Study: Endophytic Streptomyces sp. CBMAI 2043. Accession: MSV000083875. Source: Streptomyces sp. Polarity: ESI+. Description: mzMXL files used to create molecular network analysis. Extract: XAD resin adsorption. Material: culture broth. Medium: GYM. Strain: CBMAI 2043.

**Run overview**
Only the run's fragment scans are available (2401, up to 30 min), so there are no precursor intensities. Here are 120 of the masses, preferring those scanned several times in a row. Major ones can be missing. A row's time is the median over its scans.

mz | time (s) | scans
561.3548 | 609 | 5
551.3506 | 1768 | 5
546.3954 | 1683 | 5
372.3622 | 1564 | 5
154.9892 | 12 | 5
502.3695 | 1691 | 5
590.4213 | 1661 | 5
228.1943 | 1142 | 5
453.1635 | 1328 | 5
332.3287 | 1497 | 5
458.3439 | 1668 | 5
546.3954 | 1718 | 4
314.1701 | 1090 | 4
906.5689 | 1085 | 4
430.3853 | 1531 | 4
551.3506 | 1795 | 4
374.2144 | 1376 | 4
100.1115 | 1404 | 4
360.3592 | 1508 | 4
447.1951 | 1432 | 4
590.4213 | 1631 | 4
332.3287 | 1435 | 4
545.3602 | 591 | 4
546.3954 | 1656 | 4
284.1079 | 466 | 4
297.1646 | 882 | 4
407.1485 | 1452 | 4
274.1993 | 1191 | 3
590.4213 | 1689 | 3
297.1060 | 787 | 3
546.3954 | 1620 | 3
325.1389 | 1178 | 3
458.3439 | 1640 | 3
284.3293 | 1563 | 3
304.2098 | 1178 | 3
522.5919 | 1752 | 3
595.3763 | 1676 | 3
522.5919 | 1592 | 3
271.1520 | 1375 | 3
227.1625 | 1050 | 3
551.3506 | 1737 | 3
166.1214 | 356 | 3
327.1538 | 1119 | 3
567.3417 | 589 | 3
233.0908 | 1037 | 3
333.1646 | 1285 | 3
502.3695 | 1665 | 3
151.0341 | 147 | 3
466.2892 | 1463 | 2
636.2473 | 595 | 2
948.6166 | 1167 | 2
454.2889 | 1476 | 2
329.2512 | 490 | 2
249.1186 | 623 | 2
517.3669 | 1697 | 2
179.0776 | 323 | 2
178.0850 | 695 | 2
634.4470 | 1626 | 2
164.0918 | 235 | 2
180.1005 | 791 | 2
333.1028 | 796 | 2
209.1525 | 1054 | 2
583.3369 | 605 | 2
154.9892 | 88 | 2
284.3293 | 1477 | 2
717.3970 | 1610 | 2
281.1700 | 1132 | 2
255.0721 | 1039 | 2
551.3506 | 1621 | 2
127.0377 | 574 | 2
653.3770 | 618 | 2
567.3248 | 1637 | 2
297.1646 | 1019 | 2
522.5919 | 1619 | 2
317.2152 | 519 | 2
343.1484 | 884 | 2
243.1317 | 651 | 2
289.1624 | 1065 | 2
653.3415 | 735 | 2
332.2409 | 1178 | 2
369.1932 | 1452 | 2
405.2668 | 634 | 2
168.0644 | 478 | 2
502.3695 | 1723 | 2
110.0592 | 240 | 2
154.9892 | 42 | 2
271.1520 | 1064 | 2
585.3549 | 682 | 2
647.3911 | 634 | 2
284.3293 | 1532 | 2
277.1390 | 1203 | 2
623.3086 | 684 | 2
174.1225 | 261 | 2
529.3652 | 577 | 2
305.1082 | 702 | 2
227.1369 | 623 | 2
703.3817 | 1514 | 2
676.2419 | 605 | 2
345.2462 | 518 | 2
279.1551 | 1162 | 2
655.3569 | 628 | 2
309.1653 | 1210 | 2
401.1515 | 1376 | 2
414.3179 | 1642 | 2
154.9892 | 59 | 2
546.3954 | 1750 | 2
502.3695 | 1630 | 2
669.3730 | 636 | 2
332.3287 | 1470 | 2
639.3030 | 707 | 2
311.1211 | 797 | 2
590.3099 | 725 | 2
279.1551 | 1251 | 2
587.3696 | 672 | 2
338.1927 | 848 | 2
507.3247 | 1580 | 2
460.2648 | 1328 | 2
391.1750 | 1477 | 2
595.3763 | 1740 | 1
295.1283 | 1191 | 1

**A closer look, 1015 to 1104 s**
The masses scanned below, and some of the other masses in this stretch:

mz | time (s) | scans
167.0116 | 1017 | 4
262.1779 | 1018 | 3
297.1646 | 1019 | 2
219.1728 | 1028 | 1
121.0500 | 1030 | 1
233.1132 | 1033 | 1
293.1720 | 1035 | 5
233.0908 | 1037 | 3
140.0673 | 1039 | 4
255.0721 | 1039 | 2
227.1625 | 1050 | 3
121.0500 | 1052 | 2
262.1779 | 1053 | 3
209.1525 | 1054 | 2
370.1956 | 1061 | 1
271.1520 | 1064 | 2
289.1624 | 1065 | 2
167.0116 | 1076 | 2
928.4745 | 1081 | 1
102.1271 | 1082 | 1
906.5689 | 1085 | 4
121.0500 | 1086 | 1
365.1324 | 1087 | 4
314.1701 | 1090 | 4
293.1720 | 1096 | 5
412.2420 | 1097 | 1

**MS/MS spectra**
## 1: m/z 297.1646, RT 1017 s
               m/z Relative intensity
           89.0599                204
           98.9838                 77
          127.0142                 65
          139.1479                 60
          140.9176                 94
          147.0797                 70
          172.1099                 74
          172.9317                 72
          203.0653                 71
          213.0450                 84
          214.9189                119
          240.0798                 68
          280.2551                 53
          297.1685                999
Small ions: 139.1479 C10H19+, 89.0599 C4H9O2+. No formula scored well. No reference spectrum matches.

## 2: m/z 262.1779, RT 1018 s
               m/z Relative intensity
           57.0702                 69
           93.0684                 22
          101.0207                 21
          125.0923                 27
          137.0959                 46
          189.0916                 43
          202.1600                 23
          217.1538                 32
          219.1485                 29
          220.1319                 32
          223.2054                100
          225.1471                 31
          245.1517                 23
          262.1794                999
Composition C16H24NO2+; not identified further.

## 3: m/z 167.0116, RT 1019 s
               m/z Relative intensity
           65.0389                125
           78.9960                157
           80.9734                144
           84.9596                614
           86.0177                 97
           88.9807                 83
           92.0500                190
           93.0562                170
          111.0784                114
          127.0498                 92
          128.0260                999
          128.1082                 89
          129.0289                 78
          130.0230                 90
Small ions: 92.0500 C6H6N+. No formula scored well. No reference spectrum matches.

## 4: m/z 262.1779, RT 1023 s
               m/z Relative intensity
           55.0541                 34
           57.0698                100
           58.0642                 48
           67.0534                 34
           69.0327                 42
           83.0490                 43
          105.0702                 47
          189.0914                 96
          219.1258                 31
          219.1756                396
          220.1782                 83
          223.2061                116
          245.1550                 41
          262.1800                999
Composition C16H24NO2+; not identified further. Confidence 0.97.
Annotated peaks:
  m/z 55.0541 C4H7+
  m/z 57.0698 C4H9+
  m/z 58.0642 C3H8N+
  m/z 67.0534 C5H7+ (loss of C11H17NO2)
  m/z 69.0327 C4H5O+ (loss of C12H19NO)
  m/z 83.0490 C5H7O+ (loss of C11H17NO)
  m/z 105.0702 C8H9+ (loss of C8H15NO2)
  m/z 189.0914 C12H13O2+ (loss of C4H11N)
  m/z 219.1756 C15H23O+ (loss of HNCO)
  m/z 245.1550 C16H21O2+ (loss of NH3)
  m/z 262.1800 precursor

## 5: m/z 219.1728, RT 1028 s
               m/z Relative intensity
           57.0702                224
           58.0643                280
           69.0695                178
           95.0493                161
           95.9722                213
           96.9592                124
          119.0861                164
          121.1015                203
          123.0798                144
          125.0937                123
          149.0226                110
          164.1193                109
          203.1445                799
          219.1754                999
Ion formula probably C15H23O+.

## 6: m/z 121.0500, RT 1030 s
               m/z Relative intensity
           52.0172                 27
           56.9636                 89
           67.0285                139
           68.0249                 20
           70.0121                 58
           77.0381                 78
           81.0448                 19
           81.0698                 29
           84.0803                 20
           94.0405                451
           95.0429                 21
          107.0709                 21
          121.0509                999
Tentatively Purine, c1ncc2nc[nH]c2n1 (C5H4N4, [M+H]+). Confidence 0.68.
Candidates for C5H4N4 [M+H]+, with the chance of each:
  0.68 Purine, c1ncc2nc[nH]c2n1
  0.03 2,4,7,8-tetrazabicyclo[4.2.1]nona-1(8),2,4,6(9)-tetraene, C1=NC=Nc2cc1[nH]n2
  0.29 none of these
Annotated peaks:
  m/z 52.0172 C3H2N+ (loss of C2H3N3)
  m/z 67.0285 C3H3N2+ (loss of C2H2N2)
  m/z 81.0448 C4H5N2+ (loss of CN2)
  m/z 94.0405 C4H4N3+ (loss of HCN)
  m/z 121.0509 precursor

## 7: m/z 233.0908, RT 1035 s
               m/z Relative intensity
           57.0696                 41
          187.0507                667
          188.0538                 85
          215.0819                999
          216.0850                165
Putatively nalidixic acid (C12H12N2O3, [M+H]+): CCn1cc(C(=O)O)c(=O)c2ccc(C)nc21.
Annotated peaks:
  m/z 187.0507 C10H7N2O2+ (loss of C2H6O)
  m/z 215.0819 C12H11N2O2+ (loss of H2O)

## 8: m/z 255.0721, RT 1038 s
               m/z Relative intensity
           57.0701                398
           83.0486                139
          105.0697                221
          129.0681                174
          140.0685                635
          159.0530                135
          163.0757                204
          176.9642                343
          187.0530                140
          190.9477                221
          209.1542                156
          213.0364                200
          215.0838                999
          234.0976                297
Appears at about the same time as scan 7, and together they fit one molecule, C12H12N2O3, as [M+H]+ there and [M+Na]+ here. That would make the ion C12H12N2NaO3+.

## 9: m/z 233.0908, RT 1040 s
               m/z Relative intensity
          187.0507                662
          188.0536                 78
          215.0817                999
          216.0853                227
Putatively nalidixic acid (C12H12N2O3, [M+H]+): CCn1cc(C(=O)O)c(=O)c2ccc(C)nc21.
Annotated peaks:
  m/z 187.0507 C10H7N2O2+ (loss of C2H6O)
  m/z 215.0817 C12H11N2O2+ (loss of H2O)

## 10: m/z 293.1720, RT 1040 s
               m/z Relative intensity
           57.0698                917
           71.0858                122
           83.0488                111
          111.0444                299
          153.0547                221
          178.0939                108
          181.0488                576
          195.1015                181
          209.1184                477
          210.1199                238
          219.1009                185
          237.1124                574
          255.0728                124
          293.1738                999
Formula C17H24O4 ([M+H]+), rings plus double bonds: 6. No structure assigned.
Annotated peaks:
  m/z 57.0698 C4H9+
  m/z 71.0858 C5H11+
  m/z 83.0488 C5H7O+
  m/z 111.0444 C6H7O2+ (loss of C11H18O2)
  m/z 153.0547 C8H9O3+ (loss of C9H16O)
  m/z 181.0488 C9H9O4+ (loss of C8H16)
  m/z 195.1015 C11H15O3+ (loss of C6H10O)
  m/z 209.1184 C12H17O3+ (loss of C5H8O)
  m/z 219.1009 C13H15O3+ (loss of C4H10O)
  m/z 237.1124 C13H17O4+ (loss of C4H8)
  m/z 293.1738 precursor

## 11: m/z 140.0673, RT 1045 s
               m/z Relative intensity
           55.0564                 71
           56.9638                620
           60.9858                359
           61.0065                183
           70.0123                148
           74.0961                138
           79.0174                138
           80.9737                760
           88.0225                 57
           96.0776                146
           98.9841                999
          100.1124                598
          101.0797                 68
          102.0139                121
No formula scored well. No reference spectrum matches.

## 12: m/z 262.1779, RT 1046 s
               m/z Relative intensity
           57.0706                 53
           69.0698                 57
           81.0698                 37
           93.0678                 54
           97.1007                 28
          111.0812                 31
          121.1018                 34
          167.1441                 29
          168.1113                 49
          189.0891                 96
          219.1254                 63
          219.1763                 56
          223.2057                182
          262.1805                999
Ion formula probably C16H24NO2+.

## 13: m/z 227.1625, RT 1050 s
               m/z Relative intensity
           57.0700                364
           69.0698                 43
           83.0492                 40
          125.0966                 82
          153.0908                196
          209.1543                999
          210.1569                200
Composition C13H23O3+; not identified further. Confidence 1.00.
Annotated peaks:
  m/z 57.0700 C4H9+ (loss of C9H14O3)
  m/z 69.0698 C5H9+ (loss of C8H14O3)
  m/z 83.0492 C5H7O+ (loss of C8H16O2)
  m/z 125.0966 C8H13O+ (loss of C5H10O2)
  m/z 153.0908 C9H13O2+ (loss of C4H10O)
  m/z 209.1543 C13H21O2+ (loss of H2O)

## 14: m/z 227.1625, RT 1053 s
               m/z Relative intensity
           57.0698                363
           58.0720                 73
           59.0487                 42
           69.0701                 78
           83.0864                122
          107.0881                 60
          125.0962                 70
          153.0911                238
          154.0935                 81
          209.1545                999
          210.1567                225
C13H23O3+; most likely C13H22O3 as [M+H]+. No structure assigned. Confidence 0.94.
Annotated peaks:
  m/z 57.0698 C4H9+ (loss of C9H14O3)
  m/z 59.0487 C3H7O+ (loss of C10H16O2)
  m/z 69.0701 C5H9+ (loss of C8H14O3)
  m/z 83.0864 C6H11+ (loss of C7H12O3)
  m/z 125.0962 C8H13O+ (loss of C5H10O2)
  m/z 153.0911 C9H13O2+ (loss of C4H10O)
  m/z 209.1545 C13H21O2+ (loss of H2O)

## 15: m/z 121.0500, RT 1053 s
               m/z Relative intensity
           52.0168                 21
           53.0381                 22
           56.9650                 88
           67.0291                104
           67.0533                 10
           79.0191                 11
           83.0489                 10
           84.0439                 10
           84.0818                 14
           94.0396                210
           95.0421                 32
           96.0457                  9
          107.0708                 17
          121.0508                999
Tentatively Purine, c1ncc2nc[nH]c2n1 (C5H4N4, [M+H]+). Confidence 0.69.
Candidates for C5H4N4 [M+H]+, with the chance of each:
  0.69 Purine, c1ncc2nc[nH]c2n1
  0.03 2,4,7,8-tetrazabicyclo[4.2.1]nona-1(8),2,4,6(9)-tetraene, C1=NC=Nc2cc1[nH]n2
  0.28 none of these
Annotated peaks:
  m/z 67.0291 C3H3N2+ (loss of C2H2N2)
  m/z 94.0396 C4H4N3+ (loss of HCN)
  m/z 121.0508 precursor

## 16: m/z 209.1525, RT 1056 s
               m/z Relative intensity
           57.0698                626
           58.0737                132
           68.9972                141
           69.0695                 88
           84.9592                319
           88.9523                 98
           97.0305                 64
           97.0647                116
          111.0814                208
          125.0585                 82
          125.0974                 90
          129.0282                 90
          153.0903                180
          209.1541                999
Ion formula probably C13H21O2+. Confidence 0.84.
Annotated peaks:
  m/z 57.0698 C4H9+ (loss of C9H12O2)
  m/z 68.9972 C3HO2+ (loss of C10H20)
  m/z 69.0695 C5H9+ (loss of C8H12O2)
  m/z 97.0647 C6H9O+ (loss of C7H12O)
  m/z 111.0814 C7H11O+ (loss of C6H10O)
  m/z 153.0903 C9H13O2+ (loss of C4H8)
  m/z 209.1541 precursor

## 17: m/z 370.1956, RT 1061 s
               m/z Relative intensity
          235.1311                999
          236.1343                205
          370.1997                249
Ion formula probably C20H29NNaO4+. Confidence 0.82.
Annotated peaks:
  m/z 235.1311 C12H20NaO3+ (loss of C8H9NO)
  m/z 370.1997 precursor

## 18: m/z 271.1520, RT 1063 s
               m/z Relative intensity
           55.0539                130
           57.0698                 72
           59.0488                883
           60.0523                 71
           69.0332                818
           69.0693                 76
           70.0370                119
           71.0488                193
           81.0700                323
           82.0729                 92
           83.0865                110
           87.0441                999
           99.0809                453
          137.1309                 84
Composition C14H23O5+; not identified further. Confidence 0.99.
Annotated peaks:
  m/z 55.0539 C4H7+
  m/z 57.0698 C4H9+
  m/z 59.0488 C3H7O+
  m/z 69.0332 C4H5O+
  m/z 69.0693 C5H9+
  m/z 71.0488 C4H7O+
  m/z 81.0700 C6H9+ (loss of C8H14O5)
  m/z 83.0865 C6H11+ (loss of C8H12O5)
  m/z 87.0441 C4H7O2+ (loss of C10H16O3)
  m/z 99.0809 C6H11O+ (loss of C8H12O4)

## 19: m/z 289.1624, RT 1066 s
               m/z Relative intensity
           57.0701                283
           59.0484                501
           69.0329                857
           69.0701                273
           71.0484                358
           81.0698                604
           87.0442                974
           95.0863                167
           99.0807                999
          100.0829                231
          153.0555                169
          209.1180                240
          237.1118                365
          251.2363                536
C14H25O6+; most likely C14H24O6 as [M+H]+. No structure assigned. Confidence 0.94.
Annotated peaks:
  m/z 57.0701 C4H9+
  m/z 59.0484 C3H7O+
  m/z 69.0329 C4H5O+
  m/z 69.0701 C5H9+
  m/z 71.0484 C4H7O+
  m/z 81.0698 C6H9+
  m/z 87.0442 C4H7O2+
  m/z 95.0863 C7H11+ (loss of C7H14O6)
  m/z 99.0807 C6H11O+ (loss of C8H14O5)
  m/z 153.0555 C8H9O3+
  m/z 209.1180 C12H17O3+
  m/z 237.1118 C13H17O4+

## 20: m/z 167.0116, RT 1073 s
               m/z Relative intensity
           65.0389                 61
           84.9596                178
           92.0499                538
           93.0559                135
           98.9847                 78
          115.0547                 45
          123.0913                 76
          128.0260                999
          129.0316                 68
Small ions: 92.0499 C6H6N+. No formula scored well. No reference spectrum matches.

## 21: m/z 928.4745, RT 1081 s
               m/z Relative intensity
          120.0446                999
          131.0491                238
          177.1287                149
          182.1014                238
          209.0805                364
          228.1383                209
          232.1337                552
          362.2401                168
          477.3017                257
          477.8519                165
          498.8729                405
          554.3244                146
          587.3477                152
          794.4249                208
No formula scored well. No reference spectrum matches.

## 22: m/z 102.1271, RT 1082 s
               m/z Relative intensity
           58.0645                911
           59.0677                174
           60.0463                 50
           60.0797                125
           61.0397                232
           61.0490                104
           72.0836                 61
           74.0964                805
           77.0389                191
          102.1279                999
Ion formula probably C6H16N+. This spectrum alone may not be enough to confirm it. Confidence 0.73.
Candidates for C6H15N [M+H]+, with the chance of each:
  0.39 Triethylamine, CCN(CC)CC
  0.61 none of these
Annotated peaks:
  m/z 58.0645 C3H8N+ (loss of C3H8)
  m/z 74.0964 C4H12N+ (loss of C2H4)
  m/z 102.1279 precursor

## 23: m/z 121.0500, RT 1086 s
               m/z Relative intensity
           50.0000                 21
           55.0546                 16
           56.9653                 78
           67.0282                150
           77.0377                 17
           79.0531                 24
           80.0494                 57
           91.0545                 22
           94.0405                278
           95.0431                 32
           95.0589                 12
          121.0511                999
C5H5N4+; most likely C5H4N4 as [M+H]+. No structure assigned. This spectrum alone may not be enough to confirm it. Confidence 0.70.
Candidates for C5H4N4 [M+H]+, with the chance of each:
  0.51 Purine, c1ncc2nc[nH]c2n1
  0.49 none of these
Annotated peaks:
  m/z 67.0282 C3H3N2+ (loss of C2H2N2)
  m/z 94.0405 C4H4N3+ (loss of HCN)
  m/z 121.0511 precursor

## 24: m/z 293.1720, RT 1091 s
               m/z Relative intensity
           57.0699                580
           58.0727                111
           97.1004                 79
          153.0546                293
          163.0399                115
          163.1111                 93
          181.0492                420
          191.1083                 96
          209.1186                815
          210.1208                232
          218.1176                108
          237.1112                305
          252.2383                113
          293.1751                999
C17H25O4+; most likely C17H24O4 as [M+H]+. No structure assigned. This scan alone may not settle the call. Confidence 0.78.
Annotated peaks:
  m/z 57.0699 C4H9+
  m/z 97.1004 C7H13+ (loss of C10H12O4)
  m/z 153.0546 C8H9O3+ (loss of C9H16O)
  m/z 163.0399 C9H7O3+ (loss of C8H18O)
  m/z 163.1111 C11H15O+ (loss of C6H10O3)
  m/z 181.0492 C9H9O4+ (loss of C8H16)
  m/z 237.1112 C13H17O4+ (loss of C4H8)
  m/z 293.1751 precursor

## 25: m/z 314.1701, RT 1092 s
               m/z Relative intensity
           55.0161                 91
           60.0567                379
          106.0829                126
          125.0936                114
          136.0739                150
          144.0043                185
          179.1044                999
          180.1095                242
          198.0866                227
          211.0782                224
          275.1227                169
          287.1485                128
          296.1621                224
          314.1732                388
Ion formula probably C17H25NNaO3+. Confidence 0.60.
Annotated peaks:
  m/z 55.0161 CH4NaO+
  m/z 125.0936 C6H14NaO+ (loss of C11H11NO2)
  m/z 136.0739 C6H11NNaO+ (loss of C11H14O2)
  m/z 179.1044 C9H16NaO2+ (loss of C8H9NO)
  m/z 287.1485 C15H22NNaO3+•
  m/z 296.1621 C17H23NNaO2+ (loss of H2O)
  m/z 314.1732 precursor

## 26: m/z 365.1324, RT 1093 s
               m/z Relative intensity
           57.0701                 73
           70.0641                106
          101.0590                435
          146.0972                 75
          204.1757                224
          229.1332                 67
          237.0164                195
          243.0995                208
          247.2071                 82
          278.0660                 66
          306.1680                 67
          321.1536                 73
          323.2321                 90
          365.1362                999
Small ions: 146.0972 C10H12N+, 57.0701 C4H9+. No formula scored well. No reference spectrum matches.

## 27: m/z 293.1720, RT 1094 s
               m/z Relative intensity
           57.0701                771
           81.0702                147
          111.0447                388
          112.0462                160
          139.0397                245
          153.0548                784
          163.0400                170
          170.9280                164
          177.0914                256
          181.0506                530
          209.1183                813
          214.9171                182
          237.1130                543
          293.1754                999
Composition C17H25O4+; not identified further. This scan alone may not settle the call. Confidence 0.93.
Annotated peaks:
  m/z 57.0701 C4H9+
  m/z 81.0702 C6H9+
  m/z 111.0447 C6H7O2+ (loss of C11H18O2)
  m/z 139.0397 C7H7O3+ (loss of C10H18O)
  m/z 153.0548 C8H9O3+ (loss of C9H16O)
  m/z 163.0400 C9H7O3+ (loss of C8H18O)
  m/z 177.0914 C11H13O2+ (loss of C6H12O2)
  m/z 181.0506 C9H9O4+ (loss of C8H16)
  m/z 209.1183 C12H17O3+ (loss of C5H8O)
  m/z 237.1130 C13H17O4+ (loss of C4H8)
  m/z 293.1754 precursor

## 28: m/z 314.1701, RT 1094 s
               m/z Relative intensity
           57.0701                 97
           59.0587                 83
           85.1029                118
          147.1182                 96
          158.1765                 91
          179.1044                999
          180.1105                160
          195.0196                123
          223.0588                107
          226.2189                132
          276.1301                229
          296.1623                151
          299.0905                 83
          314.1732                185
Ion formula probably C17H25NNaO3+. Confidence 0.60.
Annotated peaks:
  m/z 57.0701 C4H9+
  m/z 179.1044 C9H16NaO2+ (loss of C8H9NO)
  m/z 296.1623 C17H23NNaO2+ (loss of H2O)
  m/z 314.1732 precursor

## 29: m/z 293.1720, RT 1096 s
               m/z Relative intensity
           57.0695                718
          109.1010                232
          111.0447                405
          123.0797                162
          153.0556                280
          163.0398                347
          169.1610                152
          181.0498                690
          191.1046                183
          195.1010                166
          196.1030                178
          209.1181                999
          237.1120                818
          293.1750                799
Composition C17H25O4+; not identified further. This scan alone may not settle the call. Confidence 0.93.
Annotated peaks:
  m/z 57.0695 C4H9+
  m/z 109.1010 C8H13+ (loss of C9H12O4)
  m/z 111.0447 C6H7O2+ (loss of C11H18O2)
  m/z 123.0797 C8H11O+ (loss of C9H14O3)
  m/z 153.0556 C8H9O3+ (loss of C9H16O)
  m/z 163.0398 C9H7O3+ (loss of C8H18O)
  m/z 181.0498 C9H9O4+ (loss of C8H16)
  m/z 195.1010 C11H15O3+ (loss of C6H10O)
  m/z 209.1181 C12H17O3+ (loss of C5H8O)
  m/z 237.1120 C13H17O4+ (loss of C4H8)
  m/z 293.1750 precursor

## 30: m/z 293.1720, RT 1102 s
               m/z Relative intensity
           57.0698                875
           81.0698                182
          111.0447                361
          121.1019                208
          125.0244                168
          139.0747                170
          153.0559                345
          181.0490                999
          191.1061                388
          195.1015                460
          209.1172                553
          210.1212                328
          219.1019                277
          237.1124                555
Ion formula probably C17H25O4+. This scan alone may not settle the call. Confidence 0.81.
Annotated peaks:
  m/z 57.0698 C4H9+
  m/z 81.0698 C6H9+
  m/z 111.0447 C6H7O2+ (loss of C11H18O2)
  m/z 121.1019 C9H13+ (loss of C8H12O4)
  m/z 125.0244 C6H5O3+ (loss of C11H20O)
  m/z 139.0747 C8H11O2+ (loss of C9H14O2)
  m/z 181.0490 C9H9O4+ (loss of C8H16)
  m/z 191.1061 C12H15O2+ (loss of C5H10O2)
  m/z 195.1015 C11H15O3+ (loss of C6H10O)
  m/z 209.1172 C12H17O3+ (loss of C5H8O)
  m/z 219.1019 C13H15O3+ (loss of C4H10O)
  m/z 237.1124 C13H17O4+ (loss of C4H8)

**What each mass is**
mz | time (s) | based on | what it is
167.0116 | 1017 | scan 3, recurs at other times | unlabelled (perhaps background, or a peak's tail)
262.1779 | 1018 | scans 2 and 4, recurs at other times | probably C16H24NO2+ (perhaps background, or a peak's tail)
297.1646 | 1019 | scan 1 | unlabelled
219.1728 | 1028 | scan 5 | tentatively C15H23O+
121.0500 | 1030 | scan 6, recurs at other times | tentatively Purine, C5H4N4 [M+H]+ (perhaps background, or a peak's tail)
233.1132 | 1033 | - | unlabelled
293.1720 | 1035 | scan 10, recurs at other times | probably C17H24O4 [M+H]+ (perhaps background, or a peak's tail)
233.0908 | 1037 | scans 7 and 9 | putatively nalidixic acid, C12H12N2O3 [M+H]+
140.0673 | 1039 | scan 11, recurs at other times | unlabelled (perhaps background, or a peak's tail)
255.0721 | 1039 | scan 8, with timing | probably [M+Na]+ of the molecule that gives 233.0908 (putatively nalidixic acid)
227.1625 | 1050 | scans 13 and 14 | probably C13H22O3 [M+H]+
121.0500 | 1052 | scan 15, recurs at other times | tentatively Purine, C5H4N4 [M+H]+ (perhaps background, or a peak's tail)
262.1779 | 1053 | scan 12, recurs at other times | tentatively C16H24NO2+ (perhaps background, or a peak's tail)
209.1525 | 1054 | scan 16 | tentatively C13H21O2+
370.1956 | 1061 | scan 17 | tentatively C20H29NNaO4+
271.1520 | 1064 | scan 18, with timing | probably [M+H-H2O]+ of the molecule that gives 289.1624 (C14H24O6)
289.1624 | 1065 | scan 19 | probably C14H24O6 [M+H]+
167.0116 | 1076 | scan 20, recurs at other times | unlabelled (perhaps background, or a peak's tail)
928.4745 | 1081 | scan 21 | unlabelled
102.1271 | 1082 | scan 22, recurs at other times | tentatively C6H16N+ (perhaps background, or a peak's tail)
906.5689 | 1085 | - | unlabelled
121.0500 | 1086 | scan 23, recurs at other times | probably C5H4N4 [M+H]+ (perhaps background, or a peak's tail)
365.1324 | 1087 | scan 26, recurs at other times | unlabelled (perhaps background, or a peak's tail)
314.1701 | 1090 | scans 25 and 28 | tentatively C17H25NNaO3+
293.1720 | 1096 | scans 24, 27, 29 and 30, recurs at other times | probably C17H24O4 [M+H]+ (perhaps background, or a peak's tail)
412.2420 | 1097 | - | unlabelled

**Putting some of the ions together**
- At 1037 s, 2 masses probably come from one molecule, putatively nalidixic acid (C12H12N2O3): 233.0908 [M+H]+ and 255.0721 [M+Na]+.
- At 1065 s, 2 masses probably come from one molecule, C14H24O6: 289.1624 [M+H]+ and 271.1520 [M+H-H2O]+.